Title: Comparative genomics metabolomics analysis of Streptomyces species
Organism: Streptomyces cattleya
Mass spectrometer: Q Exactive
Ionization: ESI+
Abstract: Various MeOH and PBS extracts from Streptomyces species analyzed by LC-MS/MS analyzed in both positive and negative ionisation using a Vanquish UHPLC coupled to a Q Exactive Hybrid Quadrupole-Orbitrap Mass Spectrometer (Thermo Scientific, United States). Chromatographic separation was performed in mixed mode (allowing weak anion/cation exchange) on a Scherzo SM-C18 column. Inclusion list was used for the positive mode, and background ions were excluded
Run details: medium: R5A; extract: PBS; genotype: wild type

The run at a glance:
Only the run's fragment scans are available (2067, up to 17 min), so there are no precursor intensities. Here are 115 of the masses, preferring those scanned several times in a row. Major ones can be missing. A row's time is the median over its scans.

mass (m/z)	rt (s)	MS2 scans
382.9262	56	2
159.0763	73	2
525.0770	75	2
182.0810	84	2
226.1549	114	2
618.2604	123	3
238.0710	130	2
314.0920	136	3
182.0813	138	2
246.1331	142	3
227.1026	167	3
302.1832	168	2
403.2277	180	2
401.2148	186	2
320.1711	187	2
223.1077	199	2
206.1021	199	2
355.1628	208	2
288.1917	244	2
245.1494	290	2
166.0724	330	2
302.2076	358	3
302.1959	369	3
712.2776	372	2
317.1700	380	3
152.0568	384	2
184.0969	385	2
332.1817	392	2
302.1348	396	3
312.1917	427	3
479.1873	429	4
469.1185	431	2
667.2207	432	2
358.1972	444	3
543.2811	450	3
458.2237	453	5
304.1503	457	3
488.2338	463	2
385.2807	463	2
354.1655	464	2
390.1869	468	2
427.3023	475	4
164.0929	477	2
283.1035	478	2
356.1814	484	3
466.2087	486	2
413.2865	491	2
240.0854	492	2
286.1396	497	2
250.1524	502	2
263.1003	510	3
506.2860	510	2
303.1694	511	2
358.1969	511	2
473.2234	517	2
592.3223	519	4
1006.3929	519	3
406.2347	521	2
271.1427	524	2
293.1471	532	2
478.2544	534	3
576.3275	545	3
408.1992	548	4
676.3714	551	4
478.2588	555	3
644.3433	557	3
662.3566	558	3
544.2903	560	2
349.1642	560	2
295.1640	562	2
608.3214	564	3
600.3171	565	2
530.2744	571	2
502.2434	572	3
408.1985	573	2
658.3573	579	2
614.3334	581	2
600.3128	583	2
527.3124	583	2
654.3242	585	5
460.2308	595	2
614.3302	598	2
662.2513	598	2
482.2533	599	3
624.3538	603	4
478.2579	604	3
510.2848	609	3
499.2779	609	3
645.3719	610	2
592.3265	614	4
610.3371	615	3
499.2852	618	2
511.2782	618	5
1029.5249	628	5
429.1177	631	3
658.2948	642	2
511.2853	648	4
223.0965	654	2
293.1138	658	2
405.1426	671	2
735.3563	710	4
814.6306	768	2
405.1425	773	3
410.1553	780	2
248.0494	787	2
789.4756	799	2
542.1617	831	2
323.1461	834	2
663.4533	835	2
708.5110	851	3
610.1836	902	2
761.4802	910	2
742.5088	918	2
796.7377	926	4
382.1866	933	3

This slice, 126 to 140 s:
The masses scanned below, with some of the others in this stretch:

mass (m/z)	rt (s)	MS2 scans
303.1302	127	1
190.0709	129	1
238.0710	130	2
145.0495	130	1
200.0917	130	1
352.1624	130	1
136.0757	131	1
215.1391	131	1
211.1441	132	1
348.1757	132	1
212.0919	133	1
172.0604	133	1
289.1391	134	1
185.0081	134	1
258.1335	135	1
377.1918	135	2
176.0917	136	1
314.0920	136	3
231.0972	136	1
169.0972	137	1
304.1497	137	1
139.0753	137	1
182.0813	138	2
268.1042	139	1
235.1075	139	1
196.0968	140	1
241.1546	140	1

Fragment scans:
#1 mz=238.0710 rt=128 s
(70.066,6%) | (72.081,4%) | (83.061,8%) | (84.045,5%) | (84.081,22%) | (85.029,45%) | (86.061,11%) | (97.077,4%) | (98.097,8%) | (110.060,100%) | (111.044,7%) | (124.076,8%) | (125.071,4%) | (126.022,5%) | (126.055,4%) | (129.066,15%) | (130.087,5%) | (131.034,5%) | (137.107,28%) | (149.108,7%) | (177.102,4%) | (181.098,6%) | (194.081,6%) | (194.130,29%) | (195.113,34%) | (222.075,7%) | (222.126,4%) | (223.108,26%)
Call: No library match. Formula: undetermined. By mass alone: 131.034 C5H7O4+, 129.066 C5H9N2O2+, 124.076 C7H10NO+, 111.044 C6H7O2+, 110.060 C6H8NO+, 86.061 C4H8NO+, 85.029 C4H5O2+, 84.081 C5H10N+, 84.045 C4H6NO+, 83.061 C4H7N2+, 70.066 C4H8N+. Often a marker: 84.081 (lysine or pipecolate immonium); isomers are possible.

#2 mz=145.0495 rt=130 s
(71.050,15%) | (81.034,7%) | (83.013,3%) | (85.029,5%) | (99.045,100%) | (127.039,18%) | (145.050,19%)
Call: Composition C6H9O4+; not identified further. Estimated probability 1.00.
Peak assignments: 71.050: C4H7O+; 81.034: C5H5O+; 85.029: C4H5O2+; 99.045: C5H7O2+; 127.039: C6H7O3+; 145.050: precursor

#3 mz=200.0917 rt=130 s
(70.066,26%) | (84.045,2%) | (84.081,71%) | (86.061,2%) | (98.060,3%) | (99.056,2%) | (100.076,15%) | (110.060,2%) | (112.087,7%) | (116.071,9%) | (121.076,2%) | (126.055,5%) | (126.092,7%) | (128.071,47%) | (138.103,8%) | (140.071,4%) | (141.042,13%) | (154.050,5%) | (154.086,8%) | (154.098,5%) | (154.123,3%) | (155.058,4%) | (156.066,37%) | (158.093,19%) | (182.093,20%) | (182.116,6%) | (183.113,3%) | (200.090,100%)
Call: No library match. Formula candidates: C9H14NO4+ 0.76. Top candidate: [M+H]+ of C9H13NO4. Assuming C9H14NO4+: fragment formulas: 156.066 C7H10NO3+, 154.086 C8H12NO2+, 154.050 C7H8NO3+, 140.071 C7H10NO2+, 128.071 C6H10NO2+, 126.092 C7H12NO+, 126.055 C6H8NO2+, 116.071 C5H10NO2+, 100.076 C5H10NO+, 84.081 C5H10N+, 70.066 C4H8N+. Losses from the precursor: CH2O2 to 154.086, C2H2O3 to 126.092.

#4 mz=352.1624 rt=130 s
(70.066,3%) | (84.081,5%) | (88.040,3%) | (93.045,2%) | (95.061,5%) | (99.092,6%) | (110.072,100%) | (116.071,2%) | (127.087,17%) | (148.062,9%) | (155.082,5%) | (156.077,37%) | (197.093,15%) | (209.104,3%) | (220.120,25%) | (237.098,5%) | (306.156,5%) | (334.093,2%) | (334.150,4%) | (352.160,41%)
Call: Ion formula probably C15H22N5O5+. Estimated probability 0.66.
Peak assignments: 84.081: C5H10N+; 95.061: C5H7N2+; 99.092: C5H11N2+; 110.072: C5H8N3+; 127.087: C6H11N2O+; 155.082: C7H11N2O2+; 156.077: C6H10N3O2+; 197.093: C9H13N2O3+; 220.120: C10H14N5O+; 237.098: C10H13N4O3+; 306.156: C14H20N5O3+; 352.160: precursor

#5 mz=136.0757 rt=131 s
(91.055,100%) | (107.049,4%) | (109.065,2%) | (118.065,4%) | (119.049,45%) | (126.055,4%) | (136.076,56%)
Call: Composition C8H10NO+; not identified further. Possibly formed in the source. Estimated probability 1.00.
Peak assignments: 91.055: C7H7+; 118.065: C8H8N+; 119.049: C8H7O+; 136.076: precursor

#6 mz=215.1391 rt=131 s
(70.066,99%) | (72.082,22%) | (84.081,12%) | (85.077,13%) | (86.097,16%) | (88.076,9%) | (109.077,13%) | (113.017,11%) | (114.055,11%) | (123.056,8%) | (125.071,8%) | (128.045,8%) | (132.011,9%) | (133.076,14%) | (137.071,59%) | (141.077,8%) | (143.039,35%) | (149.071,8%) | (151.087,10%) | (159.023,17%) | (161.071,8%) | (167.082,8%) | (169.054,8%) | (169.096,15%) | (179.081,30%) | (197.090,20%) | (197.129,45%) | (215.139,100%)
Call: Likely formula C10H18N2O3 ([M+H]+, ion C10H19N2O3+). Estimated probability 0.79.
Peak assignments: 70.066: C4H8N+; 72.082: C4H10N+; 84.081: C5H10N+; 85.077: C4H9N2+; 86.097: C5H12N+; 88.076: C4H10NO+; 109.077: C6H9N2+; 114.055: C5H8NO2+; 125.071: C6H9N2O+; 133.076: C8H9N2+; 137.071: C7H9N2O+; 149.071: C8H9N2O+; 151.087: C8H11N2O+; 167.082: C8H11N2O2+; 197.129: C10H17N2O2+; 215.139: precursor

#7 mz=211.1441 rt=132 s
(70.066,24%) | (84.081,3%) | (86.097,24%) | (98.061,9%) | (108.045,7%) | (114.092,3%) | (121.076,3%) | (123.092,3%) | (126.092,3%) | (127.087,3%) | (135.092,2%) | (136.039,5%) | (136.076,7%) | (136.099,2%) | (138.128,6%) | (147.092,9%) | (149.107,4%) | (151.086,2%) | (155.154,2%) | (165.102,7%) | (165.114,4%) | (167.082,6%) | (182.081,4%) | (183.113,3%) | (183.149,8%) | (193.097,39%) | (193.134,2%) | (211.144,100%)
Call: Composition C11H19N2O2+; not identified further. Estimated probability 1.00.
Peak assignments: 70.066: C4H8N+; 84.081: C5H10N+; 86.097: C5H12N+; 98.061: C5H8NO+; 108.045: C6H6NO+; 114.092: C6H12NO+; 121.076: C7H9N2+; 123.092: C7H11N2+; 126.092: C7H12NO+; 127.087: C6H11N2O+; 135.092: C8H11N2+; 136.076: C8H10NO+; 138.128: C9H16N+; 147.092: C9H11N2+; 149.107: C9H13N2+; 151.086: C8H11N2O+; 155.154: C9H19N2+; 165.102: C9H13N2O+; 167.082: C8H11N2O2+; 183.113: C9H15N2O2+; 183.149: C10H19N2O+; 193.134: C11H17N2O+; 211.144: precursor

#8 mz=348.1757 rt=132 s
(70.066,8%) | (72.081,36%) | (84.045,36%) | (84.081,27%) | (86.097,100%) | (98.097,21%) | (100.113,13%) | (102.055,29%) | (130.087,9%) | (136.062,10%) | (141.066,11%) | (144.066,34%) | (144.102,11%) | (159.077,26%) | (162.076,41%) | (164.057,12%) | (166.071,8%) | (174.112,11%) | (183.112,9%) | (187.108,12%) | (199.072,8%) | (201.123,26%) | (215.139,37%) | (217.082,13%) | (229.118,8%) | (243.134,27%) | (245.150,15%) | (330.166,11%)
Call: Likely formula C14H25N3O7 ([M+H]+, ion C14H26N3O7+). A better scan would help confirm this. Estimated probability 0.85.
Peak assignments: 70.066: C4H8N+; 72.081: C4H10N+; 84.045: C4H6NO+; 84.081: C5H10N+; 86.097: C5H12N+; 98.097: C6H12N+; 100.113: C6H14N+; 102.055: C4H8NO2+; 130.087: C6H12NO2+; 141.066: C6H9N2O2+; 144.066: C6H10NO3+; 144.102: C7H14NO2+; 159.077: C6H11N2O3+; 162.076: C6H12NO4+; 166.071: C5H12NO5+; 174.112: C8H16NO3+; 183.112: C9H15N2O2+; 187.108: C8H15N2O3+; 199.072: C8H11N2O4+; 201.123: C9H17N2O3+; 215.139: C10H19N2O3+; 217.082: C8H13N2O5+; 229.118: C10H17N2O4+; 243.134: C11H19N2O4+; 245.150: C11H21N2O4+; 330.166: C14H24N3O6+

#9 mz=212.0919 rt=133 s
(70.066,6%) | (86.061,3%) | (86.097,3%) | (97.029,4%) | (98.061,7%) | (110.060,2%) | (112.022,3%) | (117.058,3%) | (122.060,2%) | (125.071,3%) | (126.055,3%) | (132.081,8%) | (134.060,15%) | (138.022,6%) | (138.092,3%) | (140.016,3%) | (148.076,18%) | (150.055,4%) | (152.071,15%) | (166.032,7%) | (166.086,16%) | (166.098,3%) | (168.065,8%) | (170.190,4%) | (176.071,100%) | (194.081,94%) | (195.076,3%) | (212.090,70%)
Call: [M+H]+ of C10H13NO4; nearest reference CC(O)CNc1c(O)cccc1C(=O)O, or a close isomer.
Peak assignments: 122.060: C7H8NO+; 134.060: C8H8NO+; 148.076: C9H10NO+; 150.055: C8H8NO2+; 166.086: C9H12NO2+; 176.071: C10H10NO2+; 194.081: C10H12NO3+; 212.090: precursor

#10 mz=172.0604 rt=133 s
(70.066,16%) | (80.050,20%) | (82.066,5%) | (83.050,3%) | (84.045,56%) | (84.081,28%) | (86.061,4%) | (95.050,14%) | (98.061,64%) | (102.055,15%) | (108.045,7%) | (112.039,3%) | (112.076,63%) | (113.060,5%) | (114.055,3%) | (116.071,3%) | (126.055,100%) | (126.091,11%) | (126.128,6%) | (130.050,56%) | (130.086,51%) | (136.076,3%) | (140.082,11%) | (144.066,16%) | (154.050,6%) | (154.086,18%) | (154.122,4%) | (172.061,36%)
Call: Composition C7H10NO4+; not identified further. Estimated probability 1.00.
Structure candidates, most likely first: N-acetyl-dl-glutamic acid, CC(=O)NC(CCC(=O)O)C(=O)O as [M+H-H2O]+ 0.07; CC(=O)C(=O)NC(C(=O)O)C(C)O as [M+H-H2O]+ (in silico) 0.06; 2-(ethynylamino)pentanedioic acid, C#CNC(CCC(=O)O)C(=O)O as [M+H]+ 0.06; 1-oxaldehydoylpyrrolidine-2-carboxylic acid, O=CC(=O)N1CCCC1C(=O)O as [M+H]+ 0.04; not listed 0.77
Peak assignments: 70.066: C4H8N+; 80.050: C5H6N+; 82.066: C5H8N+; 84.045: C4H6NO+; 84.081: C5H10N+; 86.061: C4H8NO+; 95.050: C6H7O+; 98.061: C5H8NO+; 102.055: C4H8NO2+; 108.045: C6H6NO+; 113.060: C6H9O2+; 126.055: C6H8NO2+; 130.050: C5H8NO3+; 144.066: C6H10NO3+; 154.050: C7H8NO3+; 172.061: precursor

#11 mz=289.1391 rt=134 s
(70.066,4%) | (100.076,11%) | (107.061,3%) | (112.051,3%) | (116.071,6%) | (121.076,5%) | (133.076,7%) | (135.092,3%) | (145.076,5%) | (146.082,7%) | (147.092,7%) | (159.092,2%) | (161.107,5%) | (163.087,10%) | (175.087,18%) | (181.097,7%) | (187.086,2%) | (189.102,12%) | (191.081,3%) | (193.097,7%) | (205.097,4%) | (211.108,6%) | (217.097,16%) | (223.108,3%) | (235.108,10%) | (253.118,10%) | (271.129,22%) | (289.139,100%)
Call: Likely formula C12H20N2O6 ([M+H]+, ion C12H21N2O6+). Estimated probability 0.98.
Structure candidates for C12H20N2O6 [M+H]+, most likely first: 4-[6-(2,3,4-trihydroxybutyl)pyrazin-2-yl]butane-1,2,3-triol, OCC(O)C(O)Cc1cncc(CC(O)C(O)CO)n1 0.09; 4-[5-(2,3,4-trihydroxybutyl)pyrazin-2-yl]butane-1,2,3-triol, OCC(O)C(O)Cc1cnc(CC(O)C(O)CO)cn1 (in silico) 0.06; not listed 0.85
Peak assignments: 70.066: C4H8N+; 100.076: C5H10NO+; 107.061: C6H7N2+; 116.071: C5H10NO2+; 121.076: C7H9N2+; 133.076: C8H9N2+; 135.092: C8H11N2+; 145.076: C9H9N2+; 146.082: C6H12NO3+; 147.092: C9H11N2+; 159.092: C10H11N2+; 161.107: C10H13N2+; 163.087: C9H11N2O+; 175.087: C10H11N2O+; 181.097: C9H13N2O2+; 187.086: C11H11N2O+; 189.102: C11H13N2O+; 191.081: C10H11N2O2+; 193.097: C10H13N2O2+; 205.097: C11H13N2O2+; 211.108: C10H15N2O3+; 217.097: C12H13N2O2+; 223.108: C11H15N2O3+; 235.108: C12H15N2O3+; 253.118: C12H17N2O4+; 271.129: C12H19N2O5+; 289.139: precursor

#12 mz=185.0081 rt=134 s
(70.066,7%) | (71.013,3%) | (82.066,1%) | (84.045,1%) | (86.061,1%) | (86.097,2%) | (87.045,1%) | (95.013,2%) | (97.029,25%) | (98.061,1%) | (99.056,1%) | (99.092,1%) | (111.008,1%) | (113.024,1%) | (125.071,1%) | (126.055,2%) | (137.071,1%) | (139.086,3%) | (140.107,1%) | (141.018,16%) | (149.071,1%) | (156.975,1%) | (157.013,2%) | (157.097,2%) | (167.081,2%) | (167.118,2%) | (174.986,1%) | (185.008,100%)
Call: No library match. Formula: undetermined. Losses from the precursor: CO2 to 141.018. By mass alone: 157.013 C6H5O5+, 97.029 C5H5O2+, 95.013 C5H3O2+, 71.013 C3H3O2+.

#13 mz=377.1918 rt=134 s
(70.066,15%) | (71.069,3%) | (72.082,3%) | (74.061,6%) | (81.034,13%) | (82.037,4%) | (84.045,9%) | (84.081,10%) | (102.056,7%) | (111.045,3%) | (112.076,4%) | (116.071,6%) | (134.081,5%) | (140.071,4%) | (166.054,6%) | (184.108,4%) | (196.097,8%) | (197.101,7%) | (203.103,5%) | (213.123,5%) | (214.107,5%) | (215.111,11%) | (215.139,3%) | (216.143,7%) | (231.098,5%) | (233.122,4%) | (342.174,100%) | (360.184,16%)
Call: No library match. Formula: undetermined. By mass alone: 134.081 C5H12NO3+, 116.071 C5H10NO2+, 102.056 C4H8NO2+, 84.081 C5H10N+, 84.045 C4H6NO+, 81.034 C5H5O+, 74.061 C3H8NO+, 70.066 C4H8N+.

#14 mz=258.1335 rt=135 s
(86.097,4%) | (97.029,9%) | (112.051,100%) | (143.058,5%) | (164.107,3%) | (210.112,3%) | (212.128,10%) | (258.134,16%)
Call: Ion formula probably C12H20NO5+. This spectrum alone may not be enough to confirm it.

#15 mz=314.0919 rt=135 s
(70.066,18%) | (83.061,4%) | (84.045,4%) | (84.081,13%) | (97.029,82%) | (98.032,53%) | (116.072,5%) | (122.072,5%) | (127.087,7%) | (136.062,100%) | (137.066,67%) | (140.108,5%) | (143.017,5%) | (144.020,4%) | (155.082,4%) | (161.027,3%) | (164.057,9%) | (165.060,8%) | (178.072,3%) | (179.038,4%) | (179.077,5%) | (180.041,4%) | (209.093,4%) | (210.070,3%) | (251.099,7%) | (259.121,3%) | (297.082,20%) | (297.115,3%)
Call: [M+H]+ of C11H15N5O4S; probably 5'-Deoxy-5'-(methylsulfinyl)adenosine, C[S+]([O-])CC1OC(n2cnc3c(N)ncnc32)C(O)C1O or a near isomer. Estimated probability 0.70.
Structure candidates for C11H15N5O4S [M+H]+, most likely first: 5'-Deoxy-5'-(methylsulfinyl)adenosine, C[S+]([O-])CC1OC(n2cnc3c(N)ncnc32)C(O)C1O 0.35; not listed 0.65
Peak assignments: 70.066: C4H8N+; 83.061: C4H7N2+; 84.081: C5H10N+; 97.029: C5H5O2+; 116.072: C5H10NO2+; 122.072: C6H8N3+; 127.087: C6H11N2O+; 136.062: C5H6N5+; 140.108: C8H14NO+; 143.017: C6H7O2S+; 155.082: C7H11N2O2+; 164.057: C6H6N5O+

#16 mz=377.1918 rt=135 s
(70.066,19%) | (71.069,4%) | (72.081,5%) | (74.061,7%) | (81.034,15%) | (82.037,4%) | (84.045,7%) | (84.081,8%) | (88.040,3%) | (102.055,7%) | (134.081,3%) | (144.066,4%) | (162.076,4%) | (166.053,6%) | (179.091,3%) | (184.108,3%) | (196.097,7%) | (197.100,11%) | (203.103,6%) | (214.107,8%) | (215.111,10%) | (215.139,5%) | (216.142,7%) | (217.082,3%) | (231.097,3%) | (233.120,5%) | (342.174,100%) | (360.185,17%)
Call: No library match. Formula: undetermined. By mass alone: 102.055 C4H8NO2+, 84.081 C5H10N+, 84.045 C4H6NO+, 81.034 C5H5O+, 74.061 C3H8NO+.

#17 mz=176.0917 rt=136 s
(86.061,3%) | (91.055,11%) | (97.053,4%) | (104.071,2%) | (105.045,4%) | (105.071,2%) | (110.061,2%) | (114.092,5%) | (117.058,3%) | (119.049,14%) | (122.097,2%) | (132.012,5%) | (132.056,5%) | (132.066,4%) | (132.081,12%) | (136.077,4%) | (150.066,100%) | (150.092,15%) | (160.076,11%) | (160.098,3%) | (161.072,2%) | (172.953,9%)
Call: Composition C7H14NO4+; not identified further. A better scan would help confirm this. Much of the strong signal is not assigned to this ion.

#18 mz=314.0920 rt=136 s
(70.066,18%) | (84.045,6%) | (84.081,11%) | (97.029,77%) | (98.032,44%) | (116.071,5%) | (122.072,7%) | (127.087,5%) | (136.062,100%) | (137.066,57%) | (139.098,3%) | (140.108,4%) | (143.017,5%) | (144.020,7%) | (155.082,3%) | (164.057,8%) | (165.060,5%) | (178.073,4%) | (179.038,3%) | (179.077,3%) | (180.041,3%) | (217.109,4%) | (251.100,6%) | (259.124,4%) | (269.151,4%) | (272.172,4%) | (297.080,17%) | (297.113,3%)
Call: [M+H]+ of C11H15N5O4S; probably 5'-Deoxy-5'-(methylsulfinyl)adenosine, C[S+]([O-])CC1OC(n2cnc3c(N)ncnc32)C(O)C1O or a near isomer. Estimated probability 0.70.
Structure candidates for C11H15N5O4S [M+H]+, most likely first: 5'-Deoxy-5'-(methylsulfinyl)adenosine, C[S+]([O-])CC1OC(n2cnc3c(N)ncnc32)C(O)C1O 0.35; not listed 0.65
Peak assignments: 70.066: C4H8N+; 84.045: C4H6NO+; 84.081: C5H10N+; 97.029: C5H5O2+; 116.071: C5H10NO2+; 122.072: C6H8N3+; 127.087: C6H11N2O+; 136.062: C5H6N5+; 140.108: C8H14NO+; 143.017: C6H7O2S+; 164.057: C6H6N5O+; 178.073: C7H8N5O+

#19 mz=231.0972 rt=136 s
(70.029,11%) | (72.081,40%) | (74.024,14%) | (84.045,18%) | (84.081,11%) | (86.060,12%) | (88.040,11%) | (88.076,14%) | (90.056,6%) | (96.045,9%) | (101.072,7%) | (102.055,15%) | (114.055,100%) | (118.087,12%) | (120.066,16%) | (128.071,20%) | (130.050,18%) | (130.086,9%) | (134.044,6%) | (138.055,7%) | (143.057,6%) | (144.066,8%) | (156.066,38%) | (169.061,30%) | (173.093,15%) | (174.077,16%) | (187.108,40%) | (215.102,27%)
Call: Likely formula C9H14N2O5 ([M+H]+, ion C9H15N2O5+). Estimated probability 0.90.
Peak assignments: 70.029: C3H4NO+; 72.081: C4H10N+; 74.024: C2H4NO2+; 84.045: C4H6NO+; 84.081: C5H10N+; 86.060: C4H8NO+; 88.040: C3H6NO2+; 88.076: C4H10NO+; 90.056: C3H8NO2+; 96.045: C5H6NO+; 101.072: C4H9N2O+; 102.055: C4H8NO2+; 114.055: C5H8NO2+; 118.087: C5H12NO2+; 120.066: C4H10NO3+; 128.071: C6H10NO2+; 130.050: C5H8NO3+; 130.086: C6H12NO2+; 134.044: C4H8NO4+; 138.055: C7H8NO2+; 144.066: C6H10NO3+; 156.066: C7H10NO3+; 169.061: C7H9N2O3+; 173.093: C7H13N2O3+; 174.077: C7H12NO4+; 187.108: C8H15N2O3+

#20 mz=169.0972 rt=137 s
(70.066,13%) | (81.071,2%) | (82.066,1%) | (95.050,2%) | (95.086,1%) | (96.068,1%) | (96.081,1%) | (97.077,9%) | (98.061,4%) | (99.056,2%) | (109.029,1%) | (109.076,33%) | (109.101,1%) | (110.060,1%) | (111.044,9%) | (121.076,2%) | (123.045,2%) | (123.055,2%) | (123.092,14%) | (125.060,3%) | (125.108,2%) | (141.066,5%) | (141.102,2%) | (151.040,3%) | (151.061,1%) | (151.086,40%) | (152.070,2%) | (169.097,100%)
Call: Likely formula C8H12N2O2 ([M+H]+, ion C8H13N2O2+). Estimated probability 0.79.
Peak assignments: 70.066: C4H8N+; 81.071: C6H9+; 95.050: C6H7O+; 97.077: C5H9N2+; 98.061: C5H8NO+; 99.056: C4H7N2O+; 109.076: C6H9N2+; 111.044: C6H7O2+; 123.055: C6H7N2O+; 123.092: C7H11N2+; 125.060: C7H9O2+; 125.108: C7H13N2+; 141.066: C6H9N2O2+; 141.102: C7H13N2O+; 151.086: C8H11N2O+; 152.070: C8H10NO2+; 169.097: precursor

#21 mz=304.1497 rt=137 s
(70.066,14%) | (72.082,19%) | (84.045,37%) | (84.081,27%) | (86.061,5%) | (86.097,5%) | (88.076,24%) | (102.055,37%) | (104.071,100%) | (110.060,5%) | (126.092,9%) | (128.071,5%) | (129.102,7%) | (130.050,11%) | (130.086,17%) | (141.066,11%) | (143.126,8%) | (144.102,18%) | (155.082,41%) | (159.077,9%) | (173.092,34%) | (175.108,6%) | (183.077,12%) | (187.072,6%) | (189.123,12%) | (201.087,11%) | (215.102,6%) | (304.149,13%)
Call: Ion formula probably C12H22N3O6+. Estimated probability 0.60.
Peak assignments: 70.066: C4H8N+; 72.082: C4H10N+; 84.045: C4H6NO+; 84.081: C5H10N+; 86.061: C4H8NO+; 86.097: C5H12N+; 88.076: C4H10NO+; 102.055: C4H8NO2+; 104.071: C4H10NO2+; 110.060: C6H8NO+; 126.092: C7H12NO+; 128.071: C6H10NO2+; 129.102: C6H13N2O+; 130.050: C5H8NO3+; 130.086: C6H12NO2+; 141.066: C6H9N2O2+; 144.102: C7H14NO2+; 155.082: C7H11N2O2+; 159.077: C6H11N2O3+; 173.092: C7H13N2O3+; 175.108: C7H15N2O3+; 183.077: C8H11N2O3+; 187.072: C7H11N2O4+; 189.123: C8H17N2O3+; 201.087: C8H13N2O4+; 215.102: C9H15N2O4+; 304.149: precursor

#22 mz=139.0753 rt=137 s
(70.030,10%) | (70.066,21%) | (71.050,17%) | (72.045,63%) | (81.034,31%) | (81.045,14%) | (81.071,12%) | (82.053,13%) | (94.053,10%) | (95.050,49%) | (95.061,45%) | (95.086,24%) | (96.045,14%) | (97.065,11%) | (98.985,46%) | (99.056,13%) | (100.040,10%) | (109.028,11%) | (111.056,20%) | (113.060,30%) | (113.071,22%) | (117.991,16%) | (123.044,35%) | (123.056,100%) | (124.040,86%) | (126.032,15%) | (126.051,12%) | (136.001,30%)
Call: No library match. Formula: undetermined. Losses from the precursor: C2H2O to 97.065, CO2 to 95.086, CH3NO to 94.053. By mass alone: 123.056 C6H7N2O+, 123.044 C7H7O2+, 113.060 C6H9O2+, 111.056 C5H7N2O+, 109.028 C6H5O2+, 99.056 C4H7N2O+, 97.065 C6H9O+, 96.045 C5H6NO+, 95.086 C7H11+, 95.061 C5H7N2+, 95.050 C6H7O+, 81.071 C6H9+, 81.045 C4H5N2+, 81.034 C5H5O+, 72.045 C3H6NO+, 71.050 C4H7O+, 70.066 C4H8N+. Often a marker: 70.066 (proline immonium); isomers are possible.

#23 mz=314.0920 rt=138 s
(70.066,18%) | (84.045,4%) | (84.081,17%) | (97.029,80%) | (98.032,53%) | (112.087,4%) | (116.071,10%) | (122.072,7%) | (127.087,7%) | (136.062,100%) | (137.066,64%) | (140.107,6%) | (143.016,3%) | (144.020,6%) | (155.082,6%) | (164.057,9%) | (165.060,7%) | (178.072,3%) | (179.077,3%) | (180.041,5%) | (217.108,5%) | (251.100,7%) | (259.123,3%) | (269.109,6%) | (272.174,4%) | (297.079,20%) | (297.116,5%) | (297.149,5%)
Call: Tentatively 5'-Deoxy-5'-(methylsulfinyl)adenosine, C[S+]([O-])CC1OC(n2cnc3c(N)ncnc32)C(O)C1O or a related isomer (C11H15N5O4S, [M+H]+). Estimated probability 0.69. Class: 5'-deoxyribonucleosides.
Structure candidates for C11H15N5O4S [M+H]+, most likely first: 5'-Deoxy-5'-(methylsulfinyl)adenosine, C[S+]([O-])CC1OC(n2cnc3c(N)ncnc32)C(O)C1O 0.35; not listed 0.65
Peak assignments: 70.066: C4H8N+; 84.045: C4H6NO+; 84.081: C5H10N+; 97.029: C5H5O2+; 116.071: C5H10NO2+; 122.072: C6H8N3+; 127.087: C6H11N2O+; 136.062: C5H6N5+; 140.107: C8H14NO+; 155.082: C7H11N2O2+; 164.057: C6H6N5O+; 180.041: C7H6N3O3+; 217.108: C11H13N4O+

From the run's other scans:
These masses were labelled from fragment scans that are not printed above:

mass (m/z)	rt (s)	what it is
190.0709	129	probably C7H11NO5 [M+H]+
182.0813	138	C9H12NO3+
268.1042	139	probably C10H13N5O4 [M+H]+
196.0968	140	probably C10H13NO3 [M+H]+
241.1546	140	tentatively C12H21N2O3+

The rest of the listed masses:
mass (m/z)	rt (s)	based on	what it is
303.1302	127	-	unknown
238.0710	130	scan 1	unknown
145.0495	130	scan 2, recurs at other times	C6H9O4+ (perhaps background, or a peak's tail)
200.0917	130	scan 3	unknown
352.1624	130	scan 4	tentatively C15H22N5O5+
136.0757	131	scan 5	C8H10NO+
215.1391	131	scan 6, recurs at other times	probably C10H18N2O3 [M+H]+ (perhaps background, or a peak's tail)
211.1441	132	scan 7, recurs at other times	C11H19N2O2+ (perhaps background, or a peak's tail)
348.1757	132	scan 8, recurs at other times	probably C14H25N3O7 [M+H]+ (perhaps background, or a peak's tail)
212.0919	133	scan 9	tentatively CC(O)CNc1c(O)cccc1C(=O)O or an isomer, C10H13NO4 [M+H]+
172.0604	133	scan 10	C7H10NO4+
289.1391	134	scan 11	probably C12H20N2O6 [M+H]+
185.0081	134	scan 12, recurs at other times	unknown (perhaps background, or a peak's tail)
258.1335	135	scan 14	tentatively C12H20NO5+
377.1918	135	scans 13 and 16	unknown
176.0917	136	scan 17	probably C7H14NO4+ (the spectrum may be mixed)
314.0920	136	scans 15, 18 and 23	likely 5'-Deoxy-5'-(methylsulfinyl)adenosine or an isomer, C11H15N5O4S [M+H]+
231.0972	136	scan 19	probably C9H14N2O5 [M+H]+
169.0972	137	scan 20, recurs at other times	probably C8H12N2O2 [M+H]+ (perhaps background, or a peak's tail)
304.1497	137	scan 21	tentatively C12H22N3O6+
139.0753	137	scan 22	unknown
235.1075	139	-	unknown